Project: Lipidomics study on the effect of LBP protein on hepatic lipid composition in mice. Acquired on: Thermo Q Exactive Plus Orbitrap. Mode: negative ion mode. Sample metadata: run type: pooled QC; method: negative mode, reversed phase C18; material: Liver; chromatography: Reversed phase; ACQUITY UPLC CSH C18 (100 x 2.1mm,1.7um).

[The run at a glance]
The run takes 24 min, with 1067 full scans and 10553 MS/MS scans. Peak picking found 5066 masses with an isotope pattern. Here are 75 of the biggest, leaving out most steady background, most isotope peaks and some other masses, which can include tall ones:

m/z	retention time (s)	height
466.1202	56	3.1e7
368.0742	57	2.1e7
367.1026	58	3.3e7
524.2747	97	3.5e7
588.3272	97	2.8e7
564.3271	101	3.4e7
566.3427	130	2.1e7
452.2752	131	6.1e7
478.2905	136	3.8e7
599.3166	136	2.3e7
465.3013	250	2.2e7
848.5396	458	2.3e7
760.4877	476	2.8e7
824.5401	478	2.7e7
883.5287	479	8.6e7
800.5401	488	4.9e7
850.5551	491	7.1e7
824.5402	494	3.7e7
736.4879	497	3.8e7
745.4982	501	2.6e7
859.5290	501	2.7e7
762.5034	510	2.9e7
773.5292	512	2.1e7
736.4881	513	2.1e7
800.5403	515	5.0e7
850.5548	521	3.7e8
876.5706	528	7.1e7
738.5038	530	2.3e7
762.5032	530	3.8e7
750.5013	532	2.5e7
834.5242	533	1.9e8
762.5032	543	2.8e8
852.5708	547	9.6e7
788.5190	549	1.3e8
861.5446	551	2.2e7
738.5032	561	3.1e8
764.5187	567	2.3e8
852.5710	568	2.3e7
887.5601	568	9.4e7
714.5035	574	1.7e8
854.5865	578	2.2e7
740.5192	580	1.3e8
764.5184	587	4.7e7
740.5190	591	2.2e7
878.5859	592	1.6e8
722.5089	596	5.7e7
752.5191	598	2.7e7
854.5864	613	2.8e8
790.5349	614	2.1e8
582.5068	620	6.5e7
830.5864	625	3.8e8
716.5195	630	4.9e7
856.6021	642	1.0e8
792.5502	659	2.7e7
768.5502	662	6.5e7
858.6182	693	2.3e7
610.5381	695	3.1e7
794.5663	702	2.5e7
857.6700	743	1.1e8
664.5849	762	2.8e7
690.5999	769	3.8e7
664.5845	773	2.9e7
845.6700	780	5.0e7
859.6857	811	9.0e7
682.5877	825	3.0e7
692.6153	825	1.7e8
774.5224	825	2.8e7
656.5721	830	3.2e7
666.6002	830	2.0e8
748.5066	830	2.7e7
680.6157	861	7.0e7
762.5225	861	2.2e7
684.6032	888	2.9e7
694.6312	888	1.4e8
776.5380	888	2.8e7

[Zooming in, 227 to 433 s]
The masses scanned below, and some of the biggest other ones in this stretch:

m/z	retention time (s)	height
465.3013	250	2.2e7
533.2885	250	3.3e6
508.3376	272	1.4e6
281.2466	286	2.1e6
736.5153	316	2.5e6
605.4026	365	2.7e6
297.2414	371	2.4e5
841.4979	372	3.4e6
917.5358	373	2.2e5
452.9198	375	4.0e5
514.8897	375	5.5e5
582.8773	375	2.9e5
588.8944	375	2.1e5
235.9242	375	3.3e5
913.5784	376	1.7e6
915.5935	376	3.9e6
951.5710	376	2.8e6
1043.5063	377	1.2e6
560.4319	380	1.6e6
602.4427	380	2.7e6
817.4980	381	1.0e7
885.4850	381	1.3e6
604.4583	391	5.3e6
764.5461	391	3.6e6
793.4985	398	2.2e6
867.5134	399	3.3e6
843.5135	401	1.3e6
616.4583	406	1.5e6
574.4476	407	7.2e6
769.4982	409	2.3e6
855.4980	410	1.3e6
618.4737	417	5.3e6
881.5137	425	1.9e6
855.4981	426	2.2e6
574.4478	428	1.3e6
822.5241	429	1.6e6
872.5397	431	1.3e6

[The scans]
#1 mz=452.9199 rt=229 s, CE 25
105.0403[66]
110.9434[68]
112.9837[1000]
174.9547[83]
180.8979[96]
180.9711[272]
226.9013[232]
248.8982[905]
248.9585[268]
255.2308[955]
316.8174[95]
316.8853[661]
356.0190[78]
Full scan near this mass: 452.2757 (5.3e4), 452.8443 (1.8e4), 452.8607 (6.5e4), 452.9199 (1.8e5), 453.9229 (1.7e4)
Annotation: Likely inorganic or metal-containing ion.

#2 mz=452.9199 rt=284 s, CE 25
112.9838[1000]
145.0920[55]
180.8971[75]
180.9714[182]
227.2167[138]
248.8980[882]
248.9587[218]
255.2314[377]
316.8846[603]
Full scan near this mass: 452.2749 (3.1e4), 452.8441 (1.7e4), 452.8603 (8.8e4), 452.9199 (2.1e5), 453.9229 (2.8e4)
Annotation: Likely inorganic or metal-containing ion.

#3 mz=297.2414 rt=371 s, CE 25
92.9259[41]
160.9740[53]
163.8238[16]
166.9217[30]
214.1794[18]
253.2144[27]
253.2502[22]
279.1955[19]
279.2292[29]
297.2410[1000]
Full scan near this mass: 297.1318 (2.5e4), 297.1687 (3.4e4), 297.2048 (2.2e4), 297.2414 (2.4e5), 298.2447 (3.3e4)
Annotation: Ion formula probably C18H33O3-.

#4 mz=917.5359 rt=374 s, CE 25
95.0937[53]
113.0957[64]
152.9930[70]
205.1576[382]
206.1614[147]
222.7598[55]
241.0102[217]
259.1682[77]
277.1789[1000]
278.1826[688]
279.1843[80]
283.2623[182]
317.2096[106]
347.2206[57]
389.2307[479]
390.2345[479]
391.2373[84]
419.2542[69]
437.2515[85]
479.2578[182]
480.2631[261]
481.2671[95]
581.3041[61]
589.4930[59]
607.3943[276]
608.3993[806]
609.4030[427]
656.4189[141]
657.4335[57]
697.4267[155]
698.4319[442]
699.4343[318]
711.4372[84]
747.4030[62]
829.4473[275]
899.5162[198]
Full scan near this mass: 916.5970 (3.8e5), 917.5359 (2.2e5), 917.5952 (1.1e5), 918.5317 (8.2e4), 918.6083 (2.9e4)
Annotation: C47H82O15P-; most likely C47H83O15P as [M-H]-. No structure assigned. This scan alone may not settle the call.
Peaks:
- 113.0957 C7H13O-
- 205.1576 C14H21O-
- 241.0102 C6H10O8P-
- 259.1682 C17H23O2-
- 277.1789 C17H25O3-
- 283.2623 C18H35O2-
- 317.2096 C20H29O3-
- 347.2206 C21H31O4-
- 389.2307 C23H33O5-
- 419.2542 C21H40O6P-
- 437.2515 C24H37O7-
- 479.2578 C19H44O11P-
- 480.2631 C33H36O3-•
- 581.3041 C27H50O11P-
- 607.3943 C31H60O9P-
- 657.4335 C39H61O8-
- 747.4030 C37H64O13P-

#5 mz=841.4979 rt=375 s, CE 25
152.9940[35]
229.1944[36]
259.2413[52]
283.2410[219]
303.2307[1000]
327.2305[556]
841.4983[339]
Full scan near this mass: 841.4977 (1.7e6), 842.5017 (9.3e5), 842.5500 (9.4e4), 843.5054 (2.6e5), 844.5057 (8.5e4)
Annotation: [M-H]- of PG 20:4_22:6, C48H75O10P (rule-based lipid annotation).
Peaks:
- 259.2413 C19H31-
- 283.2410 C21H31-
- 303.2307 C20H31O2-
- 327.2305 C22H31O2-
- 841.4983 precursor

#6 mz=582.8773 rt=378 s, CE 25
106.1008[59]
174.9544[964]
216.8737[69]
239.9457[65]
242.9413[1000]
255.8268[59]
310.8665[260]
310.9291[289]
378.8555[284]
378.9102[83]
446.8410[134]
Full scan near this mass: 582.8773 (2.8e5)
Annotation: Likely inorganic or metal-containing ion.

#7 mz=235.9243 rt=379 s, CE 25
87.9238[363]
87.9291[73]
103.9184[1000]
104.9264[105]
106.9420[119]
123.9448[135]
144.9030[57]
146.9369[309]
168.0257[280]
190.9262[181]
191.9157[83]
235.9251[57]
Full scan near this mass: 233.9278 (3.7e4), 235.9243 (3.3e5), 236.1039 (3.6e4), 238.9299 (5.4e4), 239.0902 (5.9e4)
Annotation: Likely inorganic or metal-containing ion.

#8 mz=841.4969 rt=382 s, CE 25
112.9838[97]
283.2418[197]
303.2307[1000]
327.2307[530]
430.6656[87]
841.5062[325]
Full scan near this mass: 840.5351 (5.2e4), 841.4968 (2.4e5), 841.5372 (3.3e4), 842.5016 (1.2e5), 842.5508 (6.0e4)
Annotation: Ion formula C48H74O10P-; adduct and structure open. Class: Glycerophospholipids.
Peaks:
- 283.2418 C21H31-
- 303.2307 C20H31O2-
- 327.2307 C22H31O2-

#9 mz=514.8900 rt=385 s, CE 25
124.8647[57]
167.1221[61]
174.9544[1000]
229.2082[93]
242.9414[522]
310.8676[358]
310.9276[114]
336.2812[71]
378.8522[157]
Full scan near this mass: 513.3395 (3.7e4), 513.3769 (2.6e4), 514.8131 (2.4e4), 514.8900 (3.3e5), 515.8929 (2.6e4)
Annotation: Likely inorganic or metal-containing ion.

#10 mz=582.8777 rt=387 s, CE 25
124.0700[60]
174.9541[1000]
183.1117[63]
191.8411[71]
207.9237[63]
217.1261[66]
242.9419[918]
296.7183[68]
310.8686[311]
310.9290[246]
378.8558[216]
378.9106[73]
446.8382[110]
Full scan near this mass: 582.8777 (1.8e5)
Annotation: Likely inorganic or metal-containing ion.

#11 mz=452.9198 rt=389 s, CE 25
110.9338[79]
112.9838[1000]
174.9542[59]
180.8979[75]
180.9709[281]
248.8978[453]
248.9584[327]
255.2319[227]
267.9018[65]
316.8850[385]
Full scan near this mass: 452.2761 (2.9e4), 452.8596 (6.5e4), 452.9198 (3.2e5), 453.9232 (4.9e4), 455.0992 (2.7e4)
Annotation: Likely inorganic or metal-containing ion.

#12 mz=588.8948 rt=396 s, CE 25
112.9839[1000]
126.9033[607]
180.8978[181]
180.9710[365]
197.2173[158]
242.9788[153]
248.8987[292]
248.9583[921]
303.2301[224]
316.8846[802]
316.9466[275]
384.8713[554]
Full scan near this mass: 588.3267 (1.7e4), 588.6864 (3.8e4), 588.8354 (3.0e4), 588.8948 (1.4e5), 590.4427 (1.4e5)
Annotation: Likely inorganic or metal-containing ion.

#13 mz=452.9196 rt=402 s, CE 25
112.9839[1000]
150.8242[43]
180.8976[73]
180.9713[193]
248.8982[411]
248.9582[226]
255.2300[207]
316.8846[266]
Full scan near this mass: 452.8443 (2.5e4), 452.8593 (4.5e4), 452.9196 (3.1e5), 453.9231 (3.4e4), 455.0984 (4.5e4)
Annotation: Likely inorganic or metal-containing ion.

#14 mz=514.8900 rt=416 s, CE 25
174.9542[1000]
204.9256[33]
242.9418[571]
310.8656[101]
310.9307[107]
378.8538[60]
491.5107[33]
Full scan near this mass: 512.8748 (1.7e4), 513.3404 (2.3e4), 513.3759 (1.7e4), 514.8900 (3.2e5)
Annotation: Likely inorganic or metal-containing ion.

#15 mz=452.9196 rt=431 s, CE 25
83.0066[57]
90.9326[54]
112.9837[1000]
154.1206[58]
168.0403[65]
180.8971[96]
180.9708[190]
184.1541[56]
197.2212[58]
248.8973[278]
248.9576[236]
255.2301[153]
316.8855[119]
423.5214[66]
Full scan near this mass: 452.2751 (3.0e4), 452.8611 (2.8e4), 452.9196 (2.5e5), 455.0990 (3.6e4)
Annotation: Likely inorganic or metal-containing ion.

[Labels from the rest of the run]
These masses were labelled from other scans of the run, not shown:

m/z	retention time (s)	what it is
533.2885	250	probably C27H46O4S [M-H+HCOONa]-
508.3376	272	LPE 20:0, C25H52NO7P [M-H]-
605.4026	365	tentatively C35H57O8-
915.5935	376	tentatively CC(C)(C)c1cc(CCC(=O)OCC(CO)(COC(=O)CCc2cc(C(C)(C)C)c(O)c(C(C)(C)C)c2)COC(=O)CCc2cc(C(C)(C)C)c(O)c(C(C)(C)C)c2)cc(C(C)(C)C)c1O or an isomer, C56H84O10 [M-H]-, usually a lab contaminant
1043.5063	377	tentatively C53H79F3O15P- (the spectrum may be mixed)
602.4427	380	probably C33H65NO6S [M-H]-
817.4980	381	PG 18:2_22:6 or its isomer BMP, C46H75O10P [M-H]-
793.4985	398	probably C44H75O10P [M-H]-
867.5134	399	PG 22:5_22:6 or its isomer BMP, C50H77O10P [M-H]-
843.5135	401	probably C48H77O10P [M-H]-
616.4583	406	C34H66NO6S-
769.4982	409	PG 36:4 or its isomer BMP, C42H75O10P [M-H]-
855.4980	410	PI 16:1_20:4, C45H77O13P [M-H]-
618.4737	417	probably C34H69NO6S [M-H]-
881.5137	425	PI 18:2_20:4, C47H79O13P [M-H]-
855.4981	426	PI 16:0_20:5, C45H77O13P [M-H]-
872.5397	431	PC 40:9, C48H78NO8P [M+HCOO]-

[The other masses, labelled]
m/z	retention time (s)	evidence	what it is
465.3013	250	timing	probably [M-H]- of the molecule that gives 533.2885 (C27H46O4S)
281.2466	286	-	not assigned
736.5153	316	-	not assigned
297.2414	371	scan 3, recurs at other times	tentatively C18H33O3- (perhaps background, or a peak's tail)
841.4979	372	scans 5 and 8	PG 20:4_22:6 or its isomer BMP, C48H75O10P [M-H]-
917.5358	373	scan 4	probably C47H83O15P [M-H]-
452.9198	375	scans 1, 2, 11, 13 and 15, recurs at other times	probably an inorganic or metal-containing ion (perhaps background, or a peak's tail)
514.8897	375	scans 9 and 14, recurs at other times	probably an inorganic or metal-containing ion (perhaps background, or a peak's tail)
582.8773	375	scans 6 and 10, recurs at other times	probably an inorganic or metal-containing ion (perhaps background, or a peak's tail)
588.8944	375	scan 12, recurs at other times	probably an inorganic or metal-containing ion (perhaps background, or a peak's tail)
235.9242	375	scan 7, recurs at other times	probably an inorganic or metal-containing ion (perhaps background, or a peak's tail)
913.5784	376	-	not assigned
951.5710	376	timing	probably [M+Cl]- of the molecule that gives 915.5935 (C56H84O10), usually a lab contaminant
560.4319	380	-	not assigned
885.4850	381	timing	probably [M-H+HCOONa]- of the molecule that gives 817.4980 (PG 18:2_22:6 or its isomer BMP)
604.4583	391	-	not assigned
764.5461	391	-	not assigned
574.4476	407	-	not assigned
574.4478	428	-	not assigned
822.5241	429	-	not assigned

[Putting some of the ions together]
- At 250 s, 2 masses probably come from one molecule, C27H46O4S: 533.2885 [M-H+HCOONa]- and 465.3013 [M-H]-.
- At 376 s, 2 masses probably come from one molecule, tentatively CC(C)(C)c1cc(CCC(=O)OCC(CO)(COC(=O)CCc2cc(C(C)(C)C)c(O)c(C(C)(C)C)c2)COC(=O)CCc2cc(C(C)(C)C)c(O)c(C(C)(C)C)c2)cc(C(C)(C)C)c1O or an isomer (C56H84O10), usually a lab contaminant: 915.5935 [M-H]- and 951.5710 [M+Cl]-.
- At 381 s, 2 masses probably come from one molecule, PG 18:2_22:6 or its isomer BMP (C46H75O10P): 817.4980 [M-H]- and 885.4850 [M-H+HCOONa]-.